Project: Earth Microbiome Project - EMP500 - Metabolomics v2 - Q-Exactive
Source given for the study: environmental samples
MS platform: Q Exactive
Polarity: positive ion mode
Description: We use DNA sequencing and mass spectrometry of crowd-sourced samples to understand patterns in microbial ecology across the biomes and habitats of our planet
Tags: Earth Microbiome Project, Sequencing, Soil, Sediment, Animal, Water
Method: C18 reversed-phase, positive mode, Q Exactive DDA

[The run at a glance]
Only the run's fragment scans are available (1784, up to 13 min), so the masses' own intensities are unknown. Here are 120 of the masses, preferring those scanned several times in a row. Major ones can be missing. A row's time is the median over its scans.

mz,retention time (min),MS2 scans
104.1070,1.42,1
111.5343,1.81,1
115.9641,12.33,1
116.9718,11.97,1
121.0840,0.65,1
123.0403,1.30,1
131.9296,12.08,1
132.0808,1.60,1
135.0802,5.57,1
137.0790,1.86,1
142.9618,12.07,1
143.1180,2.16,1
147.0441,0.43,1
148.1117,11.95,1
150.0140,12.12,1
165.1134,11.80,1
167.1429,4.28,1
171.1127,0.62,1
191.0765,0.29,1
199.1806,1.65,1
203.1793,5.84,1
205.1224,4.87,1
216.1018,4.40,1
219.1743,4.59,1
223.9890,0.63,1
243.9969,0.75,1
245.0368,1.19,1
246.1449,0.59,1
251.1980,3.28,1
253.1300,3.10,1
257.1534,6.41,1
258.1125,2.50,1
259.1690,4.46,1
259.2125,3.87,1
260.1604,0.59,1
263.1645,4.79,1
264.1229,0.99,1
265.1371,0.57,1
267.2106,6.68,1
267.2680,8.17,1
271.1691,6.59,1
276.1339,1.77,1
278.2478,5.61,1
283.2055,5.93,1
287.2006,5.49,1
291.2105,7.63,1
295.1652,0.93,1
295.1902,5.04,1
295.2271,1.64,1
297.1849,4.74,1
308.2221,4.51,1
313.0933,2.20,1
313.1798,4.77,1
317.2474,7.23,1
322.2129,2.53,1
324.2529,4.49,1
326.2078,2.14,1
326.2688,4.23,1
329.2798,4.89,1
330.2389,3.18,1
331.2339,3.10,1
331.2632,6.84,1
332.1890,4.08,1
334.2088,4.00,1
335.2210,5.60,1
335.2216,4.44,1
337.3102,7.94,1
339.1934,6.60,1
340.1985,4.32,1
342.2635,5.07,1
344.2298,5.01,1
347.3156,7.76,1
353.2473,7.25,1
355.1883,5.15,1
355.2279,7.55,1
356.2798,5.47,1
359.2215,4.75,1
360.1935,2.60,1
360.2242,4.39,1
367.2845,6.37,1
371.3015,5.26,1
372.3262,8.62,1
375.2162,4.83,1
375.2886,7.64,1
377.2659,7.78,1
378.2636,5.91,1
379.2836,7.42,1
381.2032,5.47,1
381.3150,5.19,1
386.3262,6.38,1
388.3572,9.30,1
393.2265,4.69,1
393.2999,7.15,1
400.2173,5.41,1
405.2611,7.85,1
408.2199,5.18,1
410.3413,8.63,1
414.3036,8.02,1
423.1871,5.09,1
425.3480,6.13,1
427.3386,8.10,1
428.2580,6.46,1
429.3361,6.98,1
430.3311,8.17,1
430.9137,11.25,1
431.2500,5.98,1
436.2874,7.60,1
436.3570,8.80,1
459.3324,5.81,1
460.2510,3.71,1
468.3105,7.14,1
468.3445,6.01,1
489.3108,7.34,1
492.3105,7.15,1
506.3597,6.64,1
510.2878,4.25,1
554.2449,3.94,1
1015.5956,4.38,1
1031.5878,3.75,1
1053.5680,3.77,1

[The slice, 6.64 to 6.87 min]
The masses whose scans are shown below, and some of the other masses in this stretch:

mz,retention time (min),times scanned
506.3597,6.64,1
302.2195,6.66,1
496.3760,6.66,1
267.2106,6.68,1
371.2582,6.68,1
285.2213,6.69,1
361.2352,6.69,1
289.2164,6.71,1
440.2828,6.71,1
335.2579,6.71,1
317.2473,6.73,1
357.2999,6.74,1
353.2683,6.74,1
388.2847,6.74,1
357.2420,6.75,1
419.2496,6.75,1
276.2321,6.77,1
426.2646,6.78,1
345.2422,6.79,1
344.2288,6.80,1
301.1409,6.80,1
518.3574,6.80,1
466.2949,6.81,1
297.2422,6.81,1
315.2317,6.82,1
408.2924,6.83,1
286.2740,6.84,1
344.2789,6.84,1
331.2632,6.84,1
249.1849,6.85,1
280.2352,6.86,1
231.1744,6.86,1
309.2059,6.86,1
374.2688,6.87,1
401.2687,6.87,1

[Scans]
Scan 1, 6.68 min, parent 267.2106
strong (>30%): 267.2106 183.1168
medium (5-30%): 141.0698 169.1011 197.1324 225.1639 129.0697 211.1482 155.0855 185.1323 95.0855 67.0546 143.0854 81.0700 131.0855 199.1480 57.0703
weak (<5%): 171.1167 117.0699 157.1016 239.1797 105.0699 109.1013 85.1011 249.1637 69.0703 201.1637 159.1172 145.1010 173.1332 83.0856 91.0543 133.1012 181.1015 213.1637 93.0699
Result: Composition C20H27+; not identified further. (p = 0.98).
Peak assignments: m/z 57.0703 C4H9+ | m/z 67.0546 C5H7+ | m/z 69.0703 C5H9+ | m/z 81.0700 C6H9+ | m/z 83.0856 C6H11+ | m/z 85.1011 C6H13+ | m/z 91.0543 C7H7+ | m/z 93.0699 C7H9+ | m/z 95.0855 C7H11+ | m/z 105.0699 C8H9+ | m/z 109.1013 C8H13+ | m/z 117.0699 C9H9+ | m/z 129.0697 C10H9+ | m/z 131.0855 C10H11+ | m/z 133.1012 C10H13+ | m/z 141.0698 C11H9+ | m/z 143.0854 C11H11+ | m/z 145.1010 C11H13+ | m/z 155.0855 C12H11+ | m/z 157.1016 C12H13+ | m/z 159.1172 C12H15+ | m/z 169.1011 C13H13+ (C7H14 lost) | m/z 171.1167 C13H15+ (C7H12 lost) | m/z 173.1332 C13H17+ (C7H10 lost) | m/z 181.1015 C14H13+ (C6H14 lost) | m/z 183.1168 C14H15+ (C6H12 lost) | m/z 185.1323 C14H17+ (C6H10 lost) | m/z 197.1324 C15H17+ (C5H10 lost) | m/z 199.1480 C15H19+ (C5H8 lost) | m/z 201.1637 C15H21+ (C5H6 lost) | m/z 211.1482 C16H19+ (C4H8 lost) | m/z 213.1637 C16H21+ (C4H6 lost) | m/z 225.1639 C17H21+ (C3H6 lost) | m/z 239.1797 C18H23+ (C2H4 lost) | m/z 267.2106 C20H27+ precursor

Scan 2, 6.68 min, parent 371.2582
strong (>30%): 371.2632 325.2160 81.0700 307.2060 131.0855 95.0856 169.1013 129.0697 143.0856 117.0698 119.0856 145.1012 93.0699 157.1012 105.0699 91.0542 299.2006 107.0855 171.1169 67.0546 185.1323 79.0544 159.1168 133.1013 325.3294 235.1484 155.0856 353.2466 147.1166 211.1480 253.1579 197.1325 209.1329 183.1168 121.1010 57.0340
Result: A weak lead: FA 22:6;O2 ethyl ester, C24H36O4, [M+H-H2O]+. (p = 0.56).
Peak assignments: m/z 57.0340 C3H5O+ | m/z 67.0546 C5H7+ | m/z 79.0544 C6H7+ | m/z 81.0700 C6H9+ | m/z 91.0542 C7H7+ | m/z 93.0699 C7H9+ | m/z 95.0856 C7H11+ | m/z 105.0699 C8H9+ | m/z 107.0855 C8H11+ | m/z 117.0698 C9H9+ | m/z 119.0856 C9H11+ | m/z 121.1010 C9H13+ | m/z 129.0697 C10H9+ | m/z 131.0855 C10H11+ | m/z 133.1013 C10H13+ | m/z 143.0856 C11H11+ | m/z 145.1012 C11H13+ | m/z 147.1166 C11H15+ | m/z 155.0856 C12H11+ | m/z 157.1012 C12H13+ | m/z 159.1168 C12H15+ | m/z 169.1013 C13H13+ | m/z 171.1169 C13H15+ | m/z 183.1168 C14H15+ | m/z 185.1323 C14H17+ | m/z 197.1325 C15H17+ | m/z 209.1329 C16H17+ | m/z 211.1480 C16H19+ | m/z 253.1579 C18H21O+ | m/z 299.2006 C20H27O2+ (C4H8O lost) | m/z 307.2060 C22H27O+ | m/z 325.2160 C22H29O2+ (C2H6O lost) | m/z 353.2466 C24H33O2+ (H2O lost)

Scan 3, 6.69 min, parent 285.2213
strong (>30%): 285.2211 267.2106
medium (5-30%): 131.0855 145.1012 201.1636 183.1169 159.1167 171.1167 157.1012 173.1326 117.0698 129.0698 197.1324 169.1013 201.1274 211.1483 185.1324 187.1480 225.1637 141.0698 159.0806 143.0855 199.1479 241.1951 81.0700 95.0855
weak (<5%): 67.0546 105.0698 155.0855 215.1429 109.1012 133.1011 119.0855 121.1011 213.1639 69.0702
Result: Composition C20H29O+; not identified further. (p = 1.00).
Peak assignments: m/z 67.0546 C5H7+ | m/z 69.0702 C5H9+ | m/z 81.0700 C6H9+ | m/z 95.0855 C7H11+ | m/z 105.0698 C8H9+ | m/z 109.1012 C8H13+ | m/z 117.0698 C9H9+ | m/z 119.0855 C9H11+ | m/z 121.1011 C9H13+ | m/z 129.0698 C10H9+ | m/z 131.0855 C10H11+ | m/z 133.1011 C10H13+ | m/z 141.0698 C11H9+ | m/z 143.0855 C11H11+ | m/z 145.1012 C11H13+ | m/z 155.0855 C12H11+ | m/z 157.1012 C12H13+ | m/z 159.0806 C11H11O+ | m/z 159.1167 C12H15+ | m/z 169.1013 C13H13+ | m/z 171.1167 C13H15+ | m/z 173.1326 C13H17+ | m/z 183.1169 C14H15+ | m/z 185.1324 C14H17+ | m/z 187.1480 C14H19+ (C6H10O lost) | m/z 197.1324 C15H17+ (C5H12O lost) | m/z 199.1479 C15H19+ (C5H10O lost) | m/z 201.1274 C14H17O+ (C6H12 lost) | m/z 201.1636 C15H21+ (C5H8O lost) | m/z 211.1483 C16H19+ (C4H10O lost) | m/z 213.1639 C16H21+ (C4H8O lost) | m/z 215.1429 C15H19O+ (C5H10 lost) | m/z 225.1637 C17H21+ (C3H8O lost) | m/z 241.1951 C18H25+ (C2H4O lost) | m/z 267.2106 C20H27+ (H2O lost) | m/z 285.2211 C20H29O+ precursor

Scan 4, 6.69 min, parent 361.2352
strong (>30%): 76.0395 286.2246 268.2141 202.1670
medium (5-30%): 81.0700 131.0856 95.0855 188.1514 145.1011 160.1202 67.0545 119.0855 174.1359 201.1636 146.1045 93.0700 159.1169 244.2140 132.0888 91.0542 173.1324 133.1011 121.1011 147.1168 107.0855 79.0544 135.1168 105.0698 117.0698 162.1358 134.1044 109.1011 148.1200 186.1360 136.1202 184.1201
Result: Best ion formula, uncertain: C20H34NaO4+. This scan alone may not settle the call.

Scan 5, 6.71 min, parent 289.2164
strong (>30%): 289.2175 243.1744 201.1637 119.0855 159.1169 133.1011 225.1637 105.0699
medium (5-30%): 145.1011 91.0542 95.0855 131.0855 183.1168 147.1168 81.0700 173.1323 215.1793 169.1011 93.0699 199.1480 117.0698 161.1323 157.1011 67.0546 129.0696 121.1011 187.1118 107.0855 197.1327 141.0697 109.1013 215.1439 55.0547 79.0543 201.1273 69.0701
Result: Composition C19H29O2+; not identified further. (p = 1.00).
Peak assignments: m/z 55.0547 C4H7+ | m/z 67.0546 C5H7+ | m/z 69.0701 C5H9+ | m/z 79.0543 C6H7+ | m/z 81.0700 C6H9+ | m/z 91.0542 C7H7+ | m/z 93.0699 C7H9+ | m/z 95.0855 C7H11+ | m/z 105.0699 C8H9+ | m/z 107.0855 C8H11+ | m/z 109.1013 C8H13+ | m/z 117.0698 C9H9+ | m/z 119.0855 C9H11+ | m/z 121.1011 C9H13+ | m/z 129.0696 C10H9+ | m/z 131.0855 C10H11+ | m/z 133.1011 C10H13+ | m/z 141.0697 C11H9+ | m/z 145.1011 C11H13+ | m/z 147.1168 C11H15+ | m/z 157.1011 C12H13+ | m/z 159.1169 C12H15+ | m/z 161.1323 C12H17+ | m/z 173.1323 C13H17+ | m/z 187.1118 C13H15O+ | m/z 199.1480 C15H19+ (C4H10O2 lost) | m/z 201.1273 C14H17O+ (C5H12O lost) | m/z 201.1637 C15H21+ (C4H8O2 lost) | m/z 215.1439 C15H19O+ (C4H10O lost) | m/z 215.1793 C16H23+ (C3H6O2 lost) | m/z 225.1637 C17H21+ | m/z 243.1744 C17H23O+ (C2H6O lost) | m/z 289.2175 C19H29O2+ precursor

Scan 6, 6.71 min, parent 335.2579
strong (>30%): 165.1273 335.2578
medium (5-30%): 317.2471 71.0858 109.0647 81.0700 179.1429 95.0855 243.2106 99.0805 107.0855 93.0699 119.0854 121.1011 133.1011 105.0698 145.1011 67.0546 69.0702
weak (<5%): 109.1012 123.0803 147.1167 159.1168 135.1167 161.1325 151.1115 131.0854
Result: Composition C21H35O3+; not identified further. (p = 0.99).
Peak assignments: m/z 67.0546 C5H7+ | m/z 69.0702 C5H9+ | m/z 71.0858 C5H11+ | m/z 81.0700 C6H9+ | m/z 93.0699 C7H9+ | m/z 95.0855 C7H11+ | m/z 99.0805 C6H11O+ | m/z 105.0698 C8H9+ | m/z 107.0855 C8H11+ | m/z 109.0647 C7H9O+ | m/z 109.1012 C8H13+ | m/z 119.0854 C9H11+ | m/z 121.1011 C9H13+ | m/z 123.0803 C8H11O+ | m/z 131.0854 C10H11+ | m/z 133.1011 C10H13+ | m/z 135.1167 C10H15+ | m/z 145.1011 C11H13+ | m/z 147.1167 C11H15+ | m/z 151.1115 C10H15O+ | m/z 159.1168 C12H15+ | m/z 161.1325 C12H17+ | m/z 165.1273 C11H17O+ | m/z 179.1429 C12H19O+ | m/z 243.2106 C18H27+ (C3H8O3 lost) | m/z 317.2471 C21H33O2+ (H2O lost) | m/z 335.2578 C21H35O3+ precursor

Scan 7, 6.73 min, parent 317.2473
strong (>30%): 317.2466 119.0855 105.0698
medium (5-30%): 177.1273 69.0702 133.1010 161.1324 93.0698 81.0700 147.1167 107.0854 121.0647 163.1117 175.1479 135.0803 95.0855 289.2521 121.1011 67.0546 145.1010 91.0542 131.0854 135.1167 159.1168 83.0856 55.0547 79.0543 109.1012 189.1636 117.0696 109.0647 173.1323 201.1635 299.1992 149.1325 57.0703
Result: Composition C21H33O2+; not identified further. (p = 0.99).
Peak assignments: m/z 55.0547 C4H7+ | m/z 57.0703 C4H9+ | m/z 67.0546 C5H7+ | m/z 69.0702 C5H9+ | m/z 79.0543 C6H7+ | m/z 81.0700 C6H9+ | m/z 83.0856 C6H11+ | m/z 91.0542 C7H7+ | m/z 93.0698 C7H9+ | m/z 95.0855 C7H11+ | m/z 105.0698 C8H9+ | m/z 107.0854 C8H11+ | m/z 109.0647 C7H9O+ | m/z 109.1012 C8H13+ | m/z 117.0696 C9H9+ | m/z 119.0855 C9H11+ | m/z 121.0647 C8H9O+ | m/z 121.1011 C9H13+ | m/z 131.0854 C10H11+ | m/z 133.1010 C10H13+ | m/z 135.0803 C9H11O+ | m/z 135.1167 C10H15+ | m/z 145.1010 C11H13+ | m/z 147.1167 C11H15+ | m/z 149.1325 C11H17+ | m/z 159.1168 C12H15+ | m/z 161.1324 C12H17+ | m/z 163.1117 C11H15O+ | m/z 173.1323 C13H17+ | m/z 175.1479 C13H19+ | m/z 177.1273 C12H17O+ | m/z 189.1636 C14H21+ | m/z 201.1635 C15H21+ | m/z 289.2521 C20H33O+ (CO lost) | m/z 317.2466 C21H33O2+ precursor

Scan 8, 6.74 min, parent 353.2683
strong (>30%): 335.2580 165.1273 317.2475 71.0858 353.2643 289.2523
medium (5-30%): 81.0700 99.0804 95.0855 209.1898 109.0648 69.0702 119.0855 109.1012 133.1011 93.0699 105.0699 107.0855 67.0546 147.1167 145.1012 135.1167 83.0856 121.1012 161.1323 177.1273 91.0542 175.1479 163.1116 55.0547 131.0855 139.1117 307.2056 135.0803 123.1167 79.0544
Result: Ion C21H37O4+, likely [M+H]+ of C21H36O4; structure open. (p = 0.91).
Peak assignments: m/z 55.0547 C4H7+ | m/z 67.0546 C5H7+ | m/z 69.0702 C5H9+ | m/z 71.0858 C5H11+ | m/z 79.0544 C6H7+ | m/z 81.0700 C6H9+ | m/z 83.0856 C6H11+ | m/z 91.0542 C7H7+ | m/z 93.0699 C7H9+ | m/z 95.0855 C7H11+ | m/z 99.0804 C6H11O+ | m/z 105.0699 C8H9+ | m/z 107.0855 C8H11+ | m/z 109.0648 C7H9O+ | m/z 109.1012 C8H13+ | m/z 119.0855 C9H11+ | m/z 121.1012 C9H13+ | m/z 123.1167 C9H15+ | m/z 131.0855 C10H11+ | m/z 133.1011 C10H13+ | m/z 135.0803 C9H11O+ | m/z 135.1167 C10H15+ | m/z 139.1117 C9H15O+ | m/z 145.1012 C11H13+ | m/z 147.1167 C11H15+ | m/z 161.1323 C12H17+ | m/z 163.1116 C11H15O+ | m/z 165.1273 C11H17O+ | m/z 175.1479 C13H19+ | m/z 177.1273 C12H17O+ | m/z 209.1898 C14H25O+ | m/z 289.2523 C20H33O+ (CH2O2 + H2O lost) | m/z 317.2475 C21H33O2+ (2 H2O lost) | m/z 335.2580 C21H35O3+ (H2O lost) | m/z 353.2643 C21H37O4+ precursor

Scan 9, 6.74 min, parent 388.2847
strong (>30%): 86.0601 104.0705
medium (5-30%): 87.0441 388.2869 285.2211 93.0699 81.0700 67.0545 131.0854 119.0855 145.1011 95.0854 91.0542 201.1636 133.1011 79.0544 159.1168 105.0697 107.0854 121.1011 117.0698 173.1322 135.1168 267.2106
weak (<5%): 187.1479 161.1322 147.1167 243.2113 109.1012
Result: Ion C24H38NO3+, likely [M+H]+ of C24H37NO3; structure open. (p = 0.91). Likely class: Carboxylic acids and derivatives.
Peak assignments: m/z 67.0545 C5H7+ | m/z 79.0544 C6H7+ | m/z 81.0700 C6H9+ | m/z 86.0601 C4H8NO+ | m/z 87.0441 C4H7O2+ | m/z 91.0542 C7H7+ | m/z 93.0699 C7H9+ | m/z 95.0854 C7H11+ | m/z 104.0705 C4H10NO2+ | m/z 105.0697 C8H9+ | m/z 107.0854 C8H11+ | m/z 109.1012 C8H13+ | m/z 117.0698 C9H9+ | m/z 119.0855 C9H11+ | m/z 121.1011 C9H13+ | m/z 131.0854 C10H11+ | m/z 133.1011 C10H13+ | m/z 135.1168 C10H15+ | m/z 145.1011 C11H13+ | m/z 147.1167 C11H15+ | m/z 159.1168 C12H15+ | m/z 161.1322 C12H17+ | m/z 173.1322 C13H17+ | m/z 187.1479 C14H19+ | m/z 201.1636 C15H21+ | m/z 243.2113 C18H27+ | m/z 267.2106 C20H27+ | m/z 285.2211 C20H29O+ | m/z 388.2869 C24H38NO3+ precursor

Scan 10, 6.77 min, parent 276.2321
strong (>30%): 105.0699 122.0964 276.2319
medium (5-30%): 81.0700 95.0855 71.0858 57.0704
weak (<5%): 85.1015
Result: [M+H]+, C18H29NO, CCCCCCCCCC(=O)NCCc1ccccc1, phenylethylamide 275 [level 2].
Peak assignments: m/z 57.0704 C4H9+ (piece *CCCC) | m/z 71.0858 C5H11+ (piece *CCCCC) | m/z 81.0700 C6H9+ | m/z 85.1015 C6H13+ | m/z 95.0855 C7H11+ | m/z 105.0699 C8H9+ | m/z 122.0964 C8H12N+ (piece *NCCc1ccccc1) | m/z 276.2319 C18H30NO+ precursor

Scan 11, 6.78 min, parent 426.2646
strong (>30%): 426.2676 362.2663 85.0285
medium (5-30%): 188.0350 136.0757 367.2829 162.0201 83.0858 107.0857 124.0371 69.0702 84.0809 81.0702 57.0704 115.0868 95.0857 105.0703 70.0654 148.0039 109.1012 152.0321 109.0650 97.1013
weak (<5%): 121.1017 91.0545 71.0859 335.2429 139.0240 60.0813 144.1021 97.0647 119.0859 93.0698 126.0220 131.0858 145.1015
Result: Low-mass fragments fit 145.1015 C11H13+, 144.1021 C7H14NO2+, 136.0757 C8H10NO+, 131.0858 C10H11+, 119.0859 C9H11+, 115.0868 C5H11N2O+, 109.1012 C8H13+, 109.0650 C7H9O+, 107.0857 C8H11+, 105.0703 C8H9+, 97.1013 C7H13+, 97.0647 C6H9O+, 95.0857 C7H11+, 93.0698 C7H9+, 91.0545 C7H7+, 85.0285 C4H5O2+, 84.0809 C5H10N+, 83.0858 C6H11+, 81.0702 C6H9+, 71.0859 C5H11+, 70.0654 C4H8N+, 69.0702 C5H9+, 60.0813 C3H10N+, 57.0704 C4H9+. Commonly read as 136.0757 (tyrosine immonium), 85.0285 (the acylcarnitine marker), 84.0809 (lysine or pipecolate immonium), though other structures fit. No formula scored well. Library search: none.

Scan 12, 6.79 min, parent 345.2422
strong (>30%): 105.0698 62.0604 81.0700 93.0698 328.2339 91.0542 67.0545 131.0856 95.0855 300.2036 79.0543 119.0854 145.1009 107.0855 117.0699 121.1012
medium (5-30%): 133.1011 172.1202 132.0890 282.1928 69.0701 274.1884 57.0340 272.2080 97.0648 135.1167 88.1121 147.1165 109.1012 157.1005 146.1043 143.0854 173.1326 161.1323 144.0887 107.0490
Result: Composition C22H33O3+; not identified further. (p = 0.99).
Peak assignments: m/z 57.0340 C3H5O+ | m/z 67.0545 C5H7+ | m/z 69.0701 C5H9+ | m/z 79.0543 C6H7+ | m/z 81.0700 C6H9+ | m/z 91.0542 C7H7+ | m/z 93.0698 C7H9+ | m/z 95.0855 C7H11+ | m/z 97.0648 C6H9O+ | m/z 105.0698 C8H9+ | m/z 107.0490 C7H7O+ | m/z 107.0855 C8H11+ | m/z 109.1012 C8H13+ | m/z 117.0699 C9H9+ | m/z 119.0854 C9H11+ | m/z 121.1012 C9H13+ | m/z 131.0856 C10H11+ | m/z 133.1011 C10H13+ | m/z 135.1167 C10H15+ | m/z 143.0854 C11H11+ | m/z 145.1009 C11H13+ | m/z 147.1165 C11H15+ | m/z 157.1005 C12H13+ | m/z 161.1323 C12H17+ | m/z 173.1326 C13H17+

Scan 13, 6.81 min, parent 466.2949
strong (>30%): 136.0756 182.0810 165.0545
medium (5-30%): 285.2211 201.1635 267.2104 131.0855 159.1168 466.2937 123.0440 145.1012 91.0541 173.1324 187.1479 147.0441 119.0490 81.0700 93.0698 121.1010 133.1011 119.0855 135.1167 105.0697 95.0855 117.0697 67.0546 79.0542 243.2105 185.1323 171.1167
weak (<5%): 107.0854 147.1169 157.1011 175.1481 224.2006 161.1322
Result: C29H39NO4, seen as [M+H]+: FA 20:5 amide of tyrosine.
Peak assignments: m/z 79.0542 C6H7+ | m/z 81.0700 C6H9+ | m/z 91.0541 C7H7+ | m/z 93.0698 C7H9+ | m/z 95.0855 C7H11+ | m/z 105.0697 C8H9+ | m/z 107.0854 C8H11+ | m/z 117.0697 C9H9+ | m/z 119.0490 C8H7O+ | m/z 119.0855 C9H11+ | m/z 121.1010 C9H13+ | m/z 123.0440 C7H7O2+ | m/z 131.0855 C10H11+ | m/z 133.1011 C10H13+ | m/z 135.1167 C10H15+ | m/z 136.0756 C8H10NO+ | m/z 145.1012 C11H13+ | m/z 147.0441 C9H7O2+ | m/z 147.1169 C11H15+ | m/z 157.1011 C12H13+ | m/z 159.1168 C12H15+ | m/z 161.1322 C12H17+ | m/z 165.0545 C9H9O3+ | m/z 171.1167 C13H15+ | m/z 173.1324 C13H17+ | m/z 175.1481 C13H19+ | m/z 182.0810 C9H12NO3+ | m/z 185.1323 C14H17+ | m/z 187.1479 C14H19+ | m/z 201.1635 C15H21+ | m/z 267.2104 C20H27+ | m/z 285.2211 C20H29O+ | m/z 466.2937 C29H40NO4+ precursor

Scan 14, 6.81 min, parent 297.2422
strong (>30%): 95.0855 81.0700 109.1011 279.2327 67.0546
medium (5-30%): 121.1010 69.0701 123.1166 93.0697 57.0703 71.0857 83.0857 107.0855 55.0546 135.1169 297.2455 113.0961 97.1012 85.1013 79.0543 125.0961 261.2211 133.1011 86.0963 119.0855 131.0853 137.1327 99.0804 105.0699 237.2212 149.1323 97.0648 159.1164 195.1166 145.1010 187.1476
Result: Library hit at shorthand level: FA 18:2;O | C18H32O3 | [M+H]+.
Peak assignments: m/z 55.0546 C4H7+ | m/z 57.0703 C4H9+ | m/z 67.0546 C5H7+ | m/z 69.0701 C5H9+ | m/z 71.0857 C5H11+ | m/z 79.0543 C6H7+ | m/z 81.0700 C6H9+ | m/z 83.0857 C6H11+ | m/z 85.1013 C6H13+ | m/z 93.0697 C7H9+ | m/z 95.0855 C7H11+ | m/z 97.0648 C6H9O+ | m/z 97.1012 C7H13+ | m/z 99.0804 C6H11O+ | m/z 105.0699 C8H9+ | m/z 107.0855 C8H11+ | m/z 109.1011 C8H13+ | m/z 119.0855 C9H11+ | m/z 121.1010 C9H13+ | m/z 123.1166 C9H15+ | m/z 125.0961 C8H13O+ | m/z 131.0853 C10H11+ | m/z 133.1011 C10H13+ | m/z 135.1169 C10H15+ | m/z 137.1327 C10H17+ | m/z 145.1010 C11H13+ | m/z 149.1323 C11H17+ | m/z 159.1164 C12H15+ | m/z 261.2211 C18H29O+ (2 H2O lost) | m/z 279.2327 C18H31O2+ (H2O lost) | m/z 297.2455 C18H33O3+ precursor

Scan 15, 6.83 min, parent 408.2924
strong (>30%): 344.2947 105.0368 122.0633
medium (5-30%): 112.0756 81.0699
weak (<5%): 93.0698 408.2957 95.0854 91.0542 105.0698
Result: Candidate ion formulas, none certain: C24H42NO2S+ 0.75. Top candidate: [M+H]+ of C24H41NO2S. Under C24H42NO2S+: assigned product ions: 344.2947 C23H38NO+, 122.0633 C4H12NOS+, 112.0756 C6H10NO+, 105.0698 C8H9+, 105.0368 C4H9OS+, 95.0854 C7H11+, 93.0698 C7H9+, 91.0542 C7H7+, 81.0699 C6H9+. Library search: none. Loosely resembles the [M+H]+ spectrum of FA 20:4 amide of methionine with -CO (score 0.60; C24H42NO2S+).

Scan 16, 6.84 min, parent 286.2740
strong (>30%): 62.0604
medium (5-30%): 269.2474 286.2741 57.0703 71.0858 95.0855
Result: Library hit: Pentadecanoyl Ethanolamide; C17H35NO2; [M+H]+; CCCCCCCCCCCCCCC(=O)NCCO. Branching and double-bond position are not determined by this spectrum.
Peak assignments: m/z 57.0703 C4H9+ | m/z 62.0604 C2H8NO+ | m/z 71.0858 C5H11+ | m/z 95.0855 C7H11+ | m/z 269.2474 C17H33O2+ (NH3 lost) | m/z 286.2741 C17H36NO2+ precursor

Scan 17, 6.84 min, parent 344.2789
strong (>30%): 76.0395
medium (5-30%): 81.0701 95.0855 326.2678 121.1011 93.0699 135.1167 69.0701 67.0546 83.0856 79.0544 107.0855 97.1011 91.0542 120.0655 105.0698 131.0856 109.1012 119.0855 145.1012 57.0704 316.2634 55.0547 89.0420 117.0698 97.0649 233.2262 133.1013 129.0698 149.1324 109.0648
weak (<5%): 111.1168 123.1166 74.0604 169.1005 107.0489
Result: Composition C19H38NO4+; not identified further. (p = 1.00). Likely class: Carboxylic acids and derivatives.
Peak assignments: m/z 55.0547 C4H7+ | m/z 57.0704 C4H9+ | m/z 67.0546 C5H7+ | m/z 69.0701 C5H9+ | m/z 74.0604 C3H8NO+ | m/z 76.0395 C2H6NO2+ | m/z 79.0544 C6H7+ | m/z 81.0701 C6H9+ | m/z 83.0856 C6H11+ | m/z 91.0542 C7H7+ | m/z 93.0699 C7H9+ | m/z 95.0855 C7H11+ | m/z 97.0649 C6H9O+ | m/z 97.1011 C7H13+ | m/z 105.0698 C8H9+ | m/z 107.0489 C7H7O+ | m/z 107.0855 C8H11+ | m/z 109.0648 C7H9O+ | m/z 109.1012 C8H13+ | m/z 111.1168 C8H15+ | m/z 117.0698 C9H9+ | m/z 119.0855 C9H11+ | m/z 120.0655 C4H10NO3+ | m/z 121.1011 C9H13+ | m/z 123.1166 C9H15+ | m/z 129.0698 C10H9+ | m/z 131.0856 C10H11+ | m/z 133.1013 C10H13+ | m/z 135.1167 C10H15+ | m/z 145.1012 C11H13+ | m/z 149.1324 C11H17+ | m/z 169.1005 C13H13+ | m/z 233.2262 C17H29+ | m/z 326.2678 C19H36NO3+ (H2O lost)

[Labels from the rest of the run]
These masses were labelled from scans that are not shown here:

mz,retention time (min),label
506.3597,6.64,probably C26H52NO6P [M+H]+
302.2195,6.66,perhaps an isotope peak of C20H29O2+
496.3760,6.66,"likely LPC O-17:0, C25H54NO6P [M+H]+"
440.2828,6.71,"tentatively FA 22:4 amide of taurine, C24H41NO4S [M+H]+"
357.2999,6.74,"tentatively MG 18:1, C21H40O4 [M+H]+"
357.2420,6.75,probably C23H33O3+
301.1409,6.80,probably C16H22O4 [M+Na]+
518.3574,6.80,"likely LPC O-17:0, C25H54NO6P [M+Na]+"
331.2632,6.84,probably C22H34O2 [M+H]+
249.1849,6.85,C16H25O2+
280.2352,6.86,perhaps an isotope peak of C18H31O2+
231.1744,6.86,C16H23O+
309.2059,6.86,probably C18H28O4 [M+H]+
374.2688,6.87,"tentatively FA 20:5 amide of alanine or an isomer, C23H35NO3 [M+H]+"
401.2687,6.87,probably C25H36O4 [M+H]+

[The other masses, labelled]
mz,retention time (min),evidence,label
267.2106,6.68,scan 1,C20H27+
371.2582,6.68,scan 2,"tentatively FA 22:6;O2 ethyl ester, C24H36O4 [M+H-H2O]+"
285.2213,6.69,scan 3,C20H29O+
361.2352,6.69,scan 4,tentatively C20H34NaO4+
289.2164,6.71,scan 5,C19H29O2+
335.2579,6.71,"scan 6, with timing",probably [M+H-H2O]+ of the molecule that gives 353.2683 (C21H36O4)
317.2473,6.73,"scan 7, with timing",probably [M+H-2H2O]+ of the molecule that gives 353.2683 (C21H36O4)
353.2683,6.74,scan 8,probably C21H36O4 [M+H]+
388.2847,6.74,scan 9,probably C24H37NO3 [M+H]+
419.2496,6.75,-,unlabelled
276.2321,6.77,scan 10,"putatively phenylethylamide 275, C18H29NO [M+H]+"
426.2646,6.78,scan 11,unlabelled
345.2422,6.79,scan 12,C22H33O3+
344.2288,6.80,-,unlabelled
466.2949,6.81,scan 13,"putatively FA 20:5 amide of tyrosine, C29H39NO4 [M+H]+"
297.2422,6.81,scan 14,"putatively FA 18:2;O, C18H32O3 [M+H]+"
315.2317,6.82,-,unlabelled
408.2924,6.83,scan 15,unlabelled
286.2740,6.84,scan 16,"putatively Pentadecanoyl Ethanolamide or an isomer, C17H35NO2 [M+H]+"
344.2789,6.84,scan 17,C19H38NO4+

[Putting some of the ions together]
- At 6.74 min, 3 masses probably come from one molecule, C21H36O4: 353.2683 [M+H]+, 335.2579 [M+H-H2O]+ and 317.2473 [M+H-2H2O]+.